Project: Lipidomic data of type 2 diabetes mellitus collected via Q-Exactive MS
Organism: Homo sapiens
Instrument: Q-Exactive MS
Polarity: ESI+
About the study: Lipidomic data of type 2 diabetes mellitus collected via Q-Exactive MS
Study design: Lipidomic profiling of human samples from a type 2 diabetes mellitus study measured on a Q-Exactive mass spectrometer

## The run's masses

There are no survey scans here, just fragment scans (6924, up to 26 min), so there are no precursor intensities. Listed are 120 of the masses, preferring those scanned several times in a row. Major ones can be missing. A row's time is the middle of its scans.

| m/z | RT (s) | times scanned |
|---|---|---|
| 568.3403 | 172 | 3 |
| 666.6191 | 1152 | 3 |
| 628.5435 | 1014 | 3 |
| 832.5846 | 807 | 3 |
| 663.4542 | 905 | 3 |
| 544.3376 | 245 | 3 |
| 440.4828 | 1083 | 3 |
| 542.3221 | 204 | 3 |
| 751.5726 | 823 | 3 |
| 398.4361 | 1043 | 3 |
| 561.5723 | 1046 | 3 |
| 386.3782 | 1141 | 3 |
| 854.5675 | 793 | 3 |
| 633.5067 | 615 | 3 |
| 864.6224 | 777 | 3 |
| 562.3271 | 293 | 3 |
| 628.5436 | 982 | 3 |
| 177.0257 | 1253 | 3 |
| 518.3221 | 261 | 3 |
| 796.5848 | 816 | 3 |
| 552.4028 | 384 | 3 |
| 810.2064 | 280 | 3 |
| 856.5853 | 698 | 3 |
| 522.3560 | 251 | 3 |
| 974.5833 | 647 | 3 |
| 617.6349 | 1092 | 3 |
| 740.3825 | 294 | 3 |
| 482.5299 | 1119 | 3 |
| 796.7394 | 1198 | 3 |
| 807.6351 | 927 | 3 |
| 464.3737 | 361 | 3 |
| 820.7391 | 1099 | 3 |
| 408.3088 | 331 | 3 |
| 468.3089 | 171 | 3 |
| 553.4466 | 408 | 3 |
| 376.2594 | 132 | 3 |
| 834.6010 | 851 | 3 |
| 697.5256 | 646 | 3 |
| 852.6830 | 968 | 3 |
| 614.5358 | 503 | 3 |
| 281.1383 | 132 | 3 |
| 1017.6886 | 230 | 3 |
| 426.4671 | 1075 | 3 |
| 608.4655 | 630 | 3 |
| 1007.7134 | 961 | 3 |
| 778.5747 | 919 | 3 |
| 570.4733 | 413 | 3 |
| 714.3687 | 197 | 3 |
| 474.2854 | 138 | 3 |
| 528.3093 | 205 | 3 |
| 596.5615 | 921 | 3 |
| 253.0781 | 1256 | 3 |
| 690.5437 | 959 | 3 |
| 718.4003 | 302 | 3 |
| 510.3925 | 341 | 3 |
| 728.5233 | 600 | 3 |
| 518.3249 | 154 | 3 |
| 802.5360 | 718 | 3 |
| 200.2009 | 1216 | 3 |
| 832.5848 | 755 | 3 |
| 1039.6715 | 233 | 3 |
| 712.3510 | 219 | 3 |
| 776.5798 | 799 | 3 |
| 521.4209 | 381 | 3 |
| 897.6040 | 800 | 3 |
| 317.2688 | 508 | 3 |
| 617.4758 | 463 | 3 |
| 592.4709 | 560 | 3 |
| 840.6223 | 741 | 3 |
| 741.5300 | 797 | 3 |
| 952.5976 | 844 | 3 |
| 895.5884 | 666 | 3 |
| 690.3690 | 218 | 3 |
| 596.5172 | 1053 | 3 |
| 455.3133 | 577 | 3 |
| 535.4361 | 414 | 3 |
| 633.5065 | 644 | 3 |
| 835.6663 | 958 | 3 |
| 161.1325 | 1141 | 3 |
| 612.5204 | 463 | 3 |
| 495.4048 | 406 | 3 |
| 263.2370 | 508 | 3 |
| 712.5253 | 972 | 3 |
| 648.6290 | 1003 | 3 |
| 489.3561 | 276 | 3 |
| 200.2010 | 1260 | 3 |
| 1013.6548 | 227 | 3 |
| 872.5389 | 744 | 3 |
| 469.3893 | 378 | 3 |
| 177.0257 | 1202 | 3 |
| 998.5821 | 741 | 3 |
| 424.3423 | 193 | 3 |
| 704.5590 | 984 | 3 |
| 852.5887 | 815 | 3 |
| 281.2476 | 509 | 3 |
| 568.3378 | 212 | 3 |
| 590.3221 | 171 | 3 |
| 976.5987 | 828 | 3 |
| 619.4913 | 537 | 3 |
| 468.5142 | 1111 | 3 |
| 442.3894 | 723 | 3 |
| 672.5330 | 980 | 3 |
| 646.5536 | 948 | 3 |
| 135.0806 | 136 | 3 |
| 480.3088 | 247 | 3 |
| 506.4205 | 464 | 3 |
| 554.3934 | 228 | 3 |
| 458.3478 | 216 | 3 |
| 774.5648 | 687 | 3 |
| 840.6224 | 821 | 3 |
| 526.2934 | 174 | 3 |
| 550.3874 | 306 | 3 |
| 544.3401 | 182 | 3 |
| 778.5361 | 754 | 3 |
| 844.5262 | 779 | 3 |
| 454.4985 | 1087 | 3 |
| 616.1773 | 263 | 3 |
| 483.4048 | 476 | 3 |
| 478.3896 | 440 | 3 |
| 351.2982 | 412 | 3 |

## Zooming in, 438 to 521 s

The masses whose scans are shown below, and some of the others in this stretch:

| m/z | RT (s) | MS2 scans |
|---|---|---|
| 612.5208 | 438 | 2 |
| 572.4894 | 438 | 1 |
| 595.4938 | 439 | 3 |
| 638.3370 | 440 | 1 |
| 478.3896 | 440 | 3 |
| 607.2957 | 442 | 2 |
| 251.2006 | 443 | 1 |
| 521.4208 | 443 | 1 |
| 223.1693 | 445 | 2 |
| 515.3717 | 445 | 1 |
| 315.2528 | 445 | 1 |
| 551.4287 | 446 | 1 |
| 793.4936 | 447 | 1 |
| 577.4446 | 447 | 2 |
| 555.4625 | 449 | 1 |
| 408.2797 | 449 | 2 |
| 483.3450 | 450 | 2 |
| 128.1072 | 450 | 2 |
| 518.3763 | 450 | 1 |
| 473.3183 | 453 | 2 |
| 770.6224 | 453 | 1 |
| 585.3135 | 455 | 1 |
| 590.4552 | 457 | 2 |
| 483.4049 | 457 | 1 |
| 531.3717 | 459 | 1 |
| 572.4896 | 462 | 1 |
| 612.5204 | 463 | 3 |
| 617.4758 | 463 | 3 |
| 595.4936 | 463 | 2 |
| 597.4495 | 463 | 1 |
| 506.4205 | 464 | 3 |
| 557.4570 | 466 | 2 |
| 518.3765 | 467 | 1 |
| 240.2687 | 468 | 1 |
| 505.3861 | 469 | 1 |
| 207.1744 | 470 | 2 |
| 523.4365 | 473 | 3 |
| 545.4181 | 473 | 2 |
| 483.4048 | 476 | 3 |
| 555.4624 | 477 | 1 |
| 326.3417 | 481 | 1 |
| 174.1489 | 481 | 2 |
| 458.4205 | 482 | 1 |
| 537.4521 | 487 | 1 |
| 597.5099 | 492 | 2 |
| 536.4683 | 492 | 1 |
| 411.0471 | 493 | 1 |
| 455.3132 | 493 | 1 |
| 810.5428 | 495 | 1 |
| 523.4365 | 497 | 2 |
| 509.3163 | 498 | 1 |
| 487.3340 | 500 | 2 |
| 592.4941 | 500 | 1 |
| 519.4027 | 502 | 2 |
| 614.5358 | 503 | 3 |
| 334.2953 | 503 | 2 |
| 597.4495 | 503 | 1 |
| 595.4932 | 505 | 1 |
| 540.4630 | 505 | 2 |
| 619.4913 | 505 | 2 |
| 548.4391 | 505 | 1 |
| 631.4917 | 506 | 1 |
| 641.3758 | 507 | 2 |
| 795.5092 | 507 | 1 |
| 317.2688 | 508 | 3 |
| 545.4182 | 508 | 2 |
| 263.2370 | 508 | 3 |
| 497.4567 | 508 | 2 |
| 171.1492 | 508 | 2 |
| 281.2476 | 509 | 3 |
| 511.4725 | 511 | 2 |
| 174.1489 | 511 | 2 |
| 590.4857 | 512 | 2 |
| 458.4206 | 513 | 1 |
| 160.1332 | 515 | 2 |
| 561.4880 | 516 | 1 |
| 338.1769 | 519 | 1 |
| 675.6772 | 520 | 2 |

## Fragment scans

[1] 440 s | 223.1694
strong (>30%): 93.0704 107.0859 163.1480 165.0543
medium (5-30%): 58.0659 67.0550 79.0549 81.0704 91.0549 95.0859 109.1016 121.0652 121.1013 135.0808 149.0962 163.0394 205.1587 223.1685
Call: Composition C14H23O2+; not identified further.
Assigned peaks:
67.0550 = C5H7+
79.0549 = C6H7+
81.0704 = C6H9+
91.0549 = C7H7+
93.0704 = C7H9+
95.0859 = C7H11+
107.0859 = C8H11+
109.1016 = C8H13+
121.0652 = C8H9O+
121.1013 = C9H13+
135.0808 = C9H11O+ (C5H12O lost)
149.0962 = C10H13O+ (C4H10O lost)
163.1480 = C12H19+ (C2H4O2 lost)
205.1587 = C14H21O+ (H2O lost)
223.1685 = precursor

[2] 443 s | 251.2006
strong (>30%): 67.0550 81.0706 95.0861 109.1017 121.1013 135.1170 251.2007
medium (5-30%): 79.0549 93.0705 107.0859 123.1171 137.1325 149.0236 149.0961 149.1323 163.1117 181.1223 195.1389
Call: Composition C16H27O2+; not identified further. Likely class: Fatty Acyls.
Assigned peaks:
67.0550 = C5H7+
79.0549 = C6H7+
81.0706 = C6H9+
93.0705 = C7H9+
95.0861 = C7H11+
107.0859 = C8H11+
109.1017 = C8H13+
121.1013 = C9H13+
123.1171 = C9H15+
135.1170 = C10H15+
137.1325 = C10H17+
149.0961 = C10H13O+
149.1323 = C11H17+
163.1117 = C11H15O+ (C5H12O lost)
181.1223 = C11H17O2+ (C5H10 lost)
195.1389 = C12H19O2+ (C4H8 lost)
251.2007 = precursor

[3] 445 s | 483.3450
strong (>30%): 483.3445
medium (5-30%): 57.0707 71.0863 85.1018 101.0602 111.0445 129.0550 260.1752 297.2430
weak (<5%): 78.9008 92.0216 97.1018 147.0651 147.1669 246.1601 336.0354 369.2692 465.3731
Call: Composition C29H48NaO4+; not identified further. This ion alone may not settle the call.
Assigned peaks:
57.0707 = C4H9+
71.0863 = C5H11+
85.1018 = C6H13+
97.1018 = C7H13+
101.0602 = C5H9O2+
111.0445 = C6H7O2+
129.0550 = C6H9O3+
147.0651 = C6H11O4+
297.2430 = C18H33O3+
483.3445 = precursor

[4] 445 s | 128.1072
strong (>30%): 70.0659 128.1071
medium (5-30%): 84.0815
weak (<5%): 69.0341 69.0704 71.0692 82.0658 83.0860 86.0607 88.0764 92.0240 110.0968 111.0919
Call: Composition C7H14NO+; not identified further.
Assigned peaks:
70.0659 = C4H8N+ (C3H6O lost)
84.0815 = C5H10N+ (C2H4O lost)
88.0764 = C4H10NO+ (C3H4 lost)
128.1071 = precursor

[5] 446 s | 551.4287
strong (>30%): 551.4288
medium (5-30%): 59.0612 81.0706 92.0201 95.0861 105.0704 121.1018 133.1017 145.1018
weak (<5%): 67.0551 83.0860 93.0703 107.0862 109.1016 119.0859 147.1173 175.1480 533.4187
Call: Small ions: 147.1173 C11H15+, 145.1018 C11H13+, 133.1017 C10H13+, 121.1018 C9H13+, 119.0859 C9H11+, 109.1016 C8H13+, 107.0862 C8H11+, 105.0704 C8H9+, 95.0861 C7H11+, 93.0703 C7H9+, 83.0860 C6H11+, 81.0706 C6H9+. Formula: undetermined. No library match.

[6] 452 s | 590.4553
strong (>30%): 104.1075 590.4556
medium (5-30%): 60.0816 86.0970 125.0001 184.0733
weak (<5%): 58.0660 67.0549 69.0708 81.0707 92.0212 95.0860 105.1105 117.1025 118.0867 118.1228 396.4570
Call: Composition C32H65NO6P+; not identified further. Likely class: Glycerophospholipids.
Assigned peaks:
60.0816 = C3H10N+
86.0970 = C5H12N+
104.1075 = C5H14NO+
125.0001 = C2H6O4P+
184.0733 = C5H15NO4P+
590.4556 = precursor

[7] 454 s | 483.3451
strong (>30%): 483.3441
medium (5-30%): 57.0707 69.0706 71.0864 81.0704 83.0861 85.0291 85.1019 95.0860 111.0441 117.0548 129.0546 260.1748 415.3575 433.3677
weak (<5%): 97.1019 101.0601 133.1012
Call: Ion formula probably C29H48NaO4+. This ion alone may not settle the call.
Assigned peaks:
57.0707 = C4H9+
69.0706 = C5H9+
71.0864 = C5H11+
81.0704 = C6H9+
83.0861 = C6H11+
85.0291 = C4H5O2+
85.1019 = C6H13+
95.0860 = C7H11+
97.1019 = C7H13+
101.0601 = C5H9O2+
111.0441 = C6H7O2+
117.0548 = C5H9O3+
129.0546 = C6H9O3+
133.1012 = C10H13+
483.3441 = precursor

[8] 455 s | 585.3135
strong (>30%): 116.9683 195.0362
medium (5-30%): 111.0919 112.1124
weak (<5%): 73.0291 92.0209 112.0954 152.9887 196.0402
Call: Small ions: 112.1124 C7H14N+, 111.0919 C6H11N2+. Formula: undetermined. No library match.

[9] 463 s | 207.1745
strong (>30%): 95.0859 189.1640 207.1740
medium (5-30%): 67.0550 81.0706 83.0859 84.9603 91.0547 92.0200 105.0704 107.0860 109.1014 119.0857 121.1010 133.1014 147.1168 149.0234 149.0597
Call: Composition C14H23O+; not identified further.
Assigned peaks:
67.0550 = C5H7+
81.0706 = C6H9+
83.0859 = C6H11+
91.0547 = C7H7+
95.0859 = C7H11+
105.0704 = C8H9+
107.0860 = C8H11+
109.1014 = C8H13+ (C6H10O lost)
119.0857 = C9H11+ (C5H12O lost)
121.1010 = C9H13+ (C5H10O lost)
133.1014 = C10H13+ (C4H10O lost)
147.1168 = C11H15+ (C3H8O lost)
189.1640 = C14H21+ (H2O lost)
207.1740 = precursor

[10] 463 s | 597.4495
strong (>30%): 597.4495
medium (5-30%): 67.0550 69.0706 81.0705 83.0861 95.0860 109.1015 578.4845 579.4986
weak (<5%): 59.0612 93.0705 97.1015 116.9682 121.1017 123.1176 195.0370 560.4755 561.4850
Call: C36H62NaO5+; most likely C36H62O5 as [M+Na]+. No structure assigned. This ion alone may not settle the call.
Assigned peaks:
67.0550 = C5H7+
69.0706 = C5H9+
81.0705 = C6H9+
83.0861 = C6H11+
93.0705 = C7H9+
95.0860 = C7H11+
97.1015 = C7H13+
109.1015 = C8H13+
121.1017 = C9H13+
123.1176 = C9H15+
597.4495 = precursor

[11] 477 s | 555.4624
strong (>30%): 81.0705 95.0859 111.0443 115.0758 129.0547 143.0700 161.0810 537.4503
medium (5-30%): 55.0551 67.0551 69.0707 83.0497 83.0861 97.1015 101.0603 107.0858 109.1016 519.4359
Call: Formula C33H62O6 ([M+H]+), rings plus double bonds: 3. No structure assigned.
Assigned peaks:
55.0551 = C4H7+
67.0551 = C5H7+
69.0707 = C5H9+
81.0705 = C6H9+
83.0497 = C5H7O+
83.0861 = C6H11+
95.0859 = C7H11+
97.1015 = C7H13+
101.0603 = C5H9O2+
107.0858 = C8H11+
109.1016 = C8H13+
111.0443 = C6H7O2+
115.0758 = C6H11O2+
129.0547 = C6H9O3+
143.0700 = C7H11O3+
161.0810 = C7H13O4+

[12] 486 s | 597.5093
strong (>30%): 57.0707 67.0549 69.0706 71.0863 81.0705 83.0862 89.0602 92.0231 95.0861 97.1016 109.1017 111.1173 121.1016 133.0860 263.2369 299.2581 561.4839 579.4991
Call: Small ions: 121.1016 C9H13+, 111.1173 C8H15+, 109.1017 C8H13+, 97.1016 C7H13+, 95.0861 C7H11+, 89.0602 C4H9O2+, 83.0862 C6H11+, 81.0705 C6H9+, 71.0863 C5H11+, 69.0706 C5H9+, 67.0549 C5H7+. Formula: undetermined. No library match.

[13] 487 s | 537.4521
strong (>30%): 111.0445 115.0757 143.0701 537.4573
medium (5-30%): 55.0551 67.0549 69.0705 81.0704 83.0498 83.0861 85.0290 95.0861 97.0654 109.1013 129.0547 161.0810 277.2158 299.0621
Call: Small ions: 129.0547 C6H9O3+, 115.0757 C6H11O2+, 111.0445 C6H7O2+, 109.1013 C8H13+, 97.0654 C6H9O+, 95.0861 C7H11+, 85.0290 C4H5O2+, 83.0861 C6H11+, 83.0498 C5H7O+, 81.0704 C6H9+, 69.0705 C5H9+, 67.0549 C5H7+. Formula: undetermined. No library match.

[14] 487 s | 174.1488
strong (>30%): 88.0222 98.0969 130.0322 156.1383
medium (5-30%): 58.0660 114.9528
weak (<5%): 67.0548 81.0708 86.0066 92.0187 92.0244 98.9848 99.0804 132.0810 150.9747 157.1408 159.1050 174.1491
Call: Composition C9H20NO2+; not identified further.
Assigned peaks:
58.0660 = C3H8N+
98.0969 = C6H12N+ (C3H8O2 lost)
156.1383 = C9H18NO+ (H2O lost)
174.1491 = precursor

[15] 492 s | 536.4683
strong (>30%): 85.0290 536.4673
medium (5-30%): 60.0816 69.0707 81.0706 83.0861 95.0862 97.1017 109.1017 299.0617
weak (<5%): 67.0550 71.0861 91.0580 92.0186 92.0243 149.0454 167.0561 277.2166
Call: Composition C33H62NO4+; not identified further. Likely class: Fatty Acyls.
Assigned peaks:
60.0816 = C3H10N+
67.0550 = C5H7+
69.0707 = C5H9+
81.0706 = C6H9+
83.0861 = C6H11+
85.0290 = C4H5O2+
95.0862 = C7H11+
97.1017 = C7H13+
109.1017 = C8H13+
277.2166 = C18H29O2+
536.4673 = precursor

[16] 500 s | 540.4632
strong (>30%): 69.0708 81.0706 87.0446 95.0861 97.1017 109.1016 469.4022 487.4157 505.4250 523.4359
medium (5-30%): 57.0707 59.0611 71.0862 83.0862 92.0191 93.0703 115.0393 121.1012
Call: Small ions: 121.1012 C9H13+, 115.0393 C5H7O3+, 109.1016 C8H13+, 97.1017 C7H13+, 95.0861 C7H11+, 93.0703 C7H9+, 87.0446 C4H7O2+, 83.0862 C6H11+, 81.0706 C6H9+, 71.0862 C5H11+, 59.0611 C2H7N2+. Formula: undetermined. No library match.

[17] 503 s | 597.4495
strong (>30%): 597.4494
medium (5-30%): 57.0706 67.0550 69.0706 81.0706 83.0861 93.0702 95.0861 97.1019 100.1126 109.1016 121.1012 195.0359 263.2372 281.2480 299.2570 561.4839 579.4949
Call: Ion formula probably C36H62NaO5+. This ion alone may not settle the call.
Assigned peaks:
57.0706 = C4H9+
67.0550 = C5H7+
69.0706 = C5H9+
81.0706 = C6H9+
83.0861 = C6H11+
93.0702 = C7H9+
95.0861 = C7H11+
97.1019 = C7H13+
109.1016 = C8H13+
121.1012 = C9H13+
263.2372 = C18H31O+
281.2480 = C18H33O2+
597.4494 = precursor

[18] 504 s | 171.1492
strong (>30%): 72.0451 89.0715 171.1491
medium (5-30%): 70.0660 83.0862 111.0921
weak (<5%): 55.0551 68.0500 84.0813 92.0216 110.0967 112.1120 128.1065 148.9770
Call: C9H19N2O+; most likely C9H18N2O as [M+H]+. No structure assigned.
Ranked candidates for C9H18N2O [M+H]+:
3-Cyclohexyl-1,1-dimethylurea, CN(C)C(=O)NC1CCCCC1: 0.28
other: 0.72
Assigned peaks:
55.0551 = C4H7+
70.0660 = C4H8N+
72.0451 = C3H6NO+ (C6H13N lost)
83.0862 = C6H11+ (C3H8N2O lost)
89.0715 = C3H9N2O+ (C6H10 lost)
111.0921 = C6H11N2+ (C3H8O lost)
171.1491 = precursor

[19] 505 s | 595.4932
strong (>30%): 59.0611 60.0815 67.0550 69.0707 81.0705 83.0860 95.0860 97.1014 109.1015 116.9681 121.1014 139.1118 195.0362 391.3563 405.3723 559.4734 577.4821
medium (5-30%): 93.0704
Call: C36H67O6+; most likely C36H66O6 as [M+H]+. No structure assigned.
Assigned peaks:
67.0550 = C5H7+
69.0707 = C5H9+
81.0705 = C6H9+
83.0860 = C6H11+
93.0704 = C7H9+
95.0860 = C7H11+
97.1014 = C7H13+
109.1015 = C8H13+
121.1014 = C9H13+
139.1118 = C9H15O+
559.4734 = C36H63O4+ (2 H2O lost)

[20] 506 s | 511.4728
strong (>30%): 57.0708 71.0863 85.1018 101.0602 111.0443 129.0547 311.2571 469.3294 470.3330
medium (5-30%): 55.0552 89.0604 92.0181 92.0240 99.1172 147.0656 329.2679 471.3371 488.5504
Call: Composition C32H63O4+; not identified further. Likely class: Fatty Acyls.
Assigned peaks:
55.0552 = C4H7+
57.0708 = C4H9+
71.0863 = C5H11+
85.1018 = C6H13+
99.1172 = C7H15+
101.0602 = C5H9O2+
111.0443 = C6H7O2+
129.0547 = C6H9O3+
147.0656 = C6H11O4+

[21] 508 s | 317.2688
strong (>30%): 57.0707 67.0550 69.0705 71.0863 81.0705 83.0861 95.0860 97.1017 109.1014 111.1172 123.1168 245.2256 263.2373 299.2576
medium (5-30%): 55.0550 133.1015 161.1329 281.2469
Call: C18H36O4, [M+H]+: 9,10-Dihydroxystearic acid or an isomer (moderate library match). CCCCCCCCC(O)C(O)CCCCCCCC(=O)O Branching and double-bond position are not determined by this spectrum.
Assigned peaks:
55.0550 = C4H7+
57.0707 = C4H9+
67.0550 = C5H7+
69.0705 = C5H9+
71.0863 = C5H11+
81.0705 = C6H9+
83.0861 = C6H11+
95.0860 = C7H11+
97.1017 = C7H13+
109.1014 = C8H13+
263.2373 = C18H31O+ (3 H2O lost)

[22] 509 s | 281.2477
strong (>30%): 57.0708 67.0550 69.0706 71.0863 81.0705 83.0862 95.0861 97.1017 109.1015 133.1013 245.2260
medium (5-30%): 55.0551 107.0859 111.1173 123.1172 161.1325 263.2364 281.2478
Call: Elutes with scan 21, and together they fit one molecule, C18H36O4, as [M+H]+ there and [M+H-2H2O]+ here. So this ion is probably C18H33O2+.
Assigned peaks:
55.0551 = C4H7+
57.0708 = C4H9+
67.0550 = C5H7+
69.0706 = C5H9+
71.0863 = C5H11+
81.0705 = C6H9+
83.0862 = C6H11+
95.0861 = C7H11+
97.1017 = C7H13+
107.0859 = C8H11+
109.1015 = C8H13+
111.1173 = C8H15+
123.1172 = C9H15+
133.1013 = C10H13+
281.2478 = precursor

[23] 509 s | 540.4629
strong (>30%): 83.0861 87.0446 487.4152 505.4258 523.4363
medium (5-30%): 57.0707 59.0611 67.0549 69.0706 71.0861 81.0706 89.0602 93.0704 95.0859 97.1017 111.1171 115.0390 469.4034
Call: Ion formula probably C32H62NO5+.
Assigned peaks:
57.0707 = C4H9+
67.0549 = C5H7+
69.0706 = C5H9+
71.0861 = C5H11+
81.0706 = C6H9+
83.0861 = C6H11+
87.0446 = C4H7O2+
93.0704 = C7H9+
95.0859 = C7H11+
97.1017 = C7H13+
111.1171 = C8H15+
115.0390 = C5H7O3+
487.4152 = C32H55O3+ (2 H2O + NH3 lost)
505.4258 = C32H57O4+ (H2O + NH3 lost)
523.4363 = C32H59O5+ (NH3 lost)

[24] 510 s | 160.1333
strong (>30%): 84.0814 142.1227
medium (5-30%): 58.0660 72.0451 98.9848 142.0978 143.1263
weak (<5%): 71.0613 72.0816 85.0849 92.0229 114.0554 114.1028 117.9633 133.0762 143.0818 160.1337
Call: Composition C8H18NO2+; not identified further.
Assigned peaks:
58.0660 = C3H8N+
72.0451 = C3H6NO+ (C5H12O lost)
84.0814 = C5H10N+ (C3H8O2 lost)
142.1227 = C8H16NO+ (H2O lost)
160.1337 = precursor

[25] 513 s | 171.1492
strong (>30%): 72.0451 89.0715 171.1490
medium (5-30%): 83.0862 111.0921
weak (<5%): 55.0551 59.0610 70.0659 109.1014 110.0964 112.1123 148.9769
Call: C9H19N2O+; most likely C9H18N2O as [M+H]+. No structure assigned.
Ranked candidates for C9H18N2O [M+H]+:
3-Cyclohexyl-1,1-dimethylurea, CN(C)C(=O)NC1CCCCC1: 0.28
other: 0.72
Assigned peaks:
55.0551 = C4H7+
70.0659 = C4H8N+
72.0451 = C3H6NO+ (C6H13N lost)
83.0862 = C6H11+ (C3H8N2O lost)
89.0715 = C3H9N2O+ (C6H10 lost)
111.0921 = C6H11N2+ (C3H8O lost)
112.1123 = C7H14N+ (C2H5NO lost)
171.1490 = precursor

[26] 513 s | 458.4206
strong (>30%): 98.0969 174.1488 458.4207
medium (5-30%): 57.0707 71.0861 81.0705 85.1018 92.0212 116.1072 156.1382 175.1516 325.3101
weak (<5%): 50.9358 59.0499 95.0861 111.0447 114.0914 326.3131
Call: Composition C27H56NO4+; not identified further. Likely class: Fatty Acyls.
Assigned peaks:
57.0707 = C4H9+
59.0499 = C3H7O+
71.0861 = C5H11+
81.0705 = C6H9+
85.1018 = C6H13+
98.0969 = C6H12N+
116.1072 = C6H14NO+
156.1382 = C9H18NO+
174.1488 = C9H20NO2+
458.4207 = precursor

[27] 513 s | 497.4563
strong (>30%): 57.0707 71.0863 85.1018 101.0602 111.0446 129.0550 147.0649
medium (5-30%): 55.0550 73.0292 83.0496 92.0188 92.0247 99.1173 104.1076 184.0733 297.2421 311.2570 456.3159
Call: Composition C31H61O4+; not identified further. Likely class: Fatty Acyls.
Assigned peaks:
55.0550 = C4H7+
57.0707 = C4H9+
71.0863 = C5H11+
73.0292 = C3H5O2+
83.0496 = C5H7O+
85.1018 = C6H13+
99.1173 = C7H15+
101.0602 = C5H9O2+
111.0446 = C6H7O2+
129.0550 = C6H9O3+
147.0649 = C6H11O4+

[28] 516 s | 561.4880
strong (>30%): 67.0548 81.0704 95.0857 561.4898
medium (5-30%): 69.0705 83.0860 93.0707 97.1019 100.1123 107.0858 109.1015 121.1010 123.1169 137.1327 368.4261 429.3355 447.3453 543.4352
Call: Composition C36H65O4+; not identified further.
Assigned peaks:
67.0548 = C5H7+
69.0705 = C5H9+
81.0704 = C6H9+
83.0860 = C6H11+
93.0707 = C7H9+
95.0857 = C7H11+
97.1019 = C7H13+
107.0858 = C8H11+
109.1015 = C8H13+
121.1010 = C9H13+
123.1169 = C9H15+
137.1327 = C10H17+
561.4898 = precursor

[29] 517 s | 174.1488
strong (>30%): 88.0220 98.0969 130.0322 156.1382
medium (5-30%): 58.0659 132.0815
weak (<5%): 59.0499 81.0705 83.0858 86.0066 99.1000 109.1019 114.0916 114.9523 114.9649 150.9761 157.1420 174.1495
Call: Composition C9H20NO2+; not identified further.
Assigned peaks:
58.0659 = C3H8N+
98.0969 = C6H12N+ (C3H8O2 lost)
156.1382 = C9H18NO+ (H2O lost)
174.1495 = precursor

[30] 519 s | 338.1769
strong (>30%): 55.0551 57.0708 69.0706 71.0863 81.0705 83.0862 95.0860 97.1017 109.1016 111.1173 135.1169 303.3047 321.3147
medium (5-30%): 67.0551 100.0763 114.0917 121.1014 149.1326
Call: Small ions: 135.1169 C10H15+, 121.1014 C9H13+, 114.0917 C6H12NO+, 111.1173 C8H15+, 109.1016 C8H13+, 100.0763 C5H10NO+, 97.1017 C7H13+, 95.0860 C7H11+, 83.0862 C6H11+, 81.0705 C6H9+, 71.0863 C5H11+. Formula: undetermined. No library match.

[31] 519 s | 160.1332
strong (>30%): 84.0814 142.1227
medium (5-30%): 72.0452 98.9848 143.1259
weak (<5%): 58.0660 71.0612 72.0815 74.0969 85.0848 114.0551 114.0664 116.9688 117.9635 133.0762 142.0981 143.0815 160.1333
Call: Composition C8H18NO2+; not identified further.
Assigned peaks:
58.0660 = C3H8N+
72.0452 = C3H6NO+ (C5H12O lost)
84.0814 = C5H10N+ (C3H8O2 lost)
142.1227 = C8H16NO+ (H2O lost)
160.1333 = precursor

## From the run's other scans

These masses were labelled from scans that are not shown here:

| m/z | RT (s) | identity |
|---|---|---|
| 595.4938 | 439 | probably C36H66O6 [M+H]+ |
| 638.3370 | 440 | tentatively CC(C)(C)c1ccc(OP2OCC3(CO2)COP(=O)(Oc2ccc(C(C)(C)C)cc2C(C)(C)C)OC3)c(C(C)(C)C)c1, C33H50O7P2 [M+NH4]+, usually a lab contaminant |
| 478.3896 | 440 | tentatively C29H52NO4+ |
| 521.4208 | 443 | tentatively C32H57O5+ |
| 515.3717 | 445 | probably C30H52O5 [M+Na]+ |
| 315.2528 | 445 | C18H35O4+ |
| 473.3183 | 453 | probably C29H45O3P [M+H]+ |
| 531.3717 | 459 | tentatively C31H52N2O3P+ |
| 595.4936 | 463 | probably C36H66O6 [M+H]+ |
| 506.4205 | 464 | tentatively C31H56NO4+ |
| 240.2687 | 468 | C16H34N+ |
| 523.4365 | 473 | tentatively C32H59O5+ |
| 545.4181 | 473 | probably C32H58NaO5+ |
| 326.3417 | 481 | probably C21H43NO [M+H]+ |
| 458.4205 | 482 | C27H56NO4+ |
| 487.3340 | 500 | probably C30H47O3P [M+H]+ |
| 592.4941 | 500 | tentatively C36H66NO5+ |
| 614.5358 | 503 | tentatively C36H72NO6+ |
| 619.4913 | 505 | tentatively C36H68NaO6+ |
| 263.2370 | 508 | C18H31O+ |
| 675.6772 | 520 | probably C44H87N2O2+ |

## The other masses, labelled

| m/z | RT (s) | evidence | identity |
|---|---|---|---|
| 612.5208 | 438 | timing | probably [M+NH4]+ of the molecule that gives 595.4938 (C36H66O6) |
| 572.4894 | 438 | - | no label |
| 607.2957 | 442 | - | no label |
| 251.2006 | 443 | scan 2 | C16H27O2+ |
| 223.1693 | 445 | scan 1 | C14H23O2+ |
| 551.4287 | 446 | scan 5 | no label |
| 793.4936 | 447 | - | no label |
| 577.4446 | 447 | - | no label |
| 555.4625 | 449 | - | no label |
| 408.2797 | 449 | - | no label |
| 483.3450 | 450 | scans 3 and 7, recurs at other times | probably C29H48NaO4+ (perhaps background, or a peak's tail) |
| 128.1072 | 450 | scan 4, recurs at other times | C7H14NO+ (perhaps background, or a peak's tail) |
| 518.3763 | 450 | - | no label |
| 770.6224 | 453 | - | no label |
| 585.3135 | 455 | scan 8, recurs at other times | no label (perhaps background, or a peak's tail) |
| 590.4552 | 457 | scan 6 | C32H65NO6P+ |
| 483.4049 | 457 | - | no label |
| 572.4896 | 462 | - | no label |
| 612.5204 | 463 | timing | probably [M+NH4]+ of the molecule that gives 595.4936 (C36H66O6) |
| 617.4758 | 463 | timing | probably [M+Na]+ of the molecule that gives 595.4936 (C36H66O6) |
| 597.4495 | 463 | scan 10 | probably C36H62O5 [M+Na]+ |
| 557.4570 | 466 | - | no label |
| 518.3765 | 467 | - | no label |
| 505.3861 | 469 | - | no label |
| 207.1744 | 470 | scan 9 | C14H23O+ |
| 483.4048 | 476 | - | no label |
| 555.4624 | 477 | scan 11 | probably C33H62O6 [M+H]+ |
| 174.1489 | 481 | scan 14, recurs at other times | C9H20NO2+ (perhaps background, or a peak's tail) |
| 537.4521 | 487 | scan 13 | no label |
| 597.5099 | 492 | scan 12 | no label |
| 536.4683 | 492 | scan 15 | C33H62NO4+ |
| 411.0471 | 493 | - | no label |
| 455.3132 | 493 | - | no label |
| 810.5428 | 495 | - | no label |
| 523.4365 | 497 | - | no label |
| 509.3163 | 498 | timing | probably [M+Na]+ of the molecule that gives 487.3340 (C30H47O3P) |
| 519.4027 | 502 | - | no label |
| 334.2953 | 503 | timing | probably [M+NH4]+ of the molecule that gives 317.2688 (tentatively 9,10-Dihydroxystearic acid or an isomer) |
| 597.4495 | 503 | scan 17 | tentatively C36H62NaO5+ |
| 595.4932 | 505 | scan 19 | probably C36H66O6 [M+H]+ |
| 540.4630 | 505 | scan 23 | tentatively C32H62NO5+ |
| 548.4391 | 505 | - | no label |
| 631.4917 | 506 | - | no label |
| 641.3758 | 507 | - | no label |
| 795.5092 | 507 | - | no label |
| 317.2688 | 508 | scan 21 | tentatively 9,10-Dihydroxystearic acid or an isomer, C18H36O4 [M+H]+ |
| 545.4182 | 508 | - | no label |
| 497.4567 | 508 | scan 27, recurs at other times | C31H61O4+ (perhaps background, or a peak's tail) |
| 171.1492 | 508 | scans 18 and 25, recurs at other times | probably C9H18N2O [M+H]+ (perhaps background, or a peak's tail) |
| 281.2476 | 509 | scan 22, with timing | probably [M+H-2H2O]+ of the molecule that gives 317.2688 (tentatively 9,10-Dihydroxystearic acid or an isomer) |
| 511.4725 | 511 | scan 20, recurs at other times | C32H63O4+ (perhaps background, or a peak's tail) |
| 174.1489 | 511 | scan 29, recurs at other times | C9H20NO2+ (perhaps background, or a peak's tail) |
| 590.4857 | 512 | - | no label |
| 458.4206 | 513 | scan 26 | C27H56NO4+ |
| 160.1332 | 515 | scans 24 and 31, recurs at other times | C8H18NO2+ (perhaps background, or a peak's tail) |
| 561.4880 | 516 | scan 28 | C36H65O4+ |
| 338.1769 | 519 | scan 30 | no label |

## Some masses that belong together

- At 439 s, 2 masses probably come from one molecule, C36H66O6: 595.4938 [M+H]+ and 612.5208 [M+NH4]+.
- At 463 s, 3 masses probably come from one molecule, C36H66O6: 595.4936 [M+H]+, 617.4758 [M+Na]+ and 612.5204 [M+NH4]+.
- At 500 s, 2 masses probably come from one molecule, C30H47O3P: 487.3340 [M+H]+ and 509.3163 [M+Na]+.
- At 508 s, 3 masses probably come from one molecule, tentatively 9,10-Dihydroxystearic acid or an isomer (C18H36O4): 317.2688 [M+H]+, 334.2953 [M+NH4]+ and 281.2476 [M+H-2H2O]+.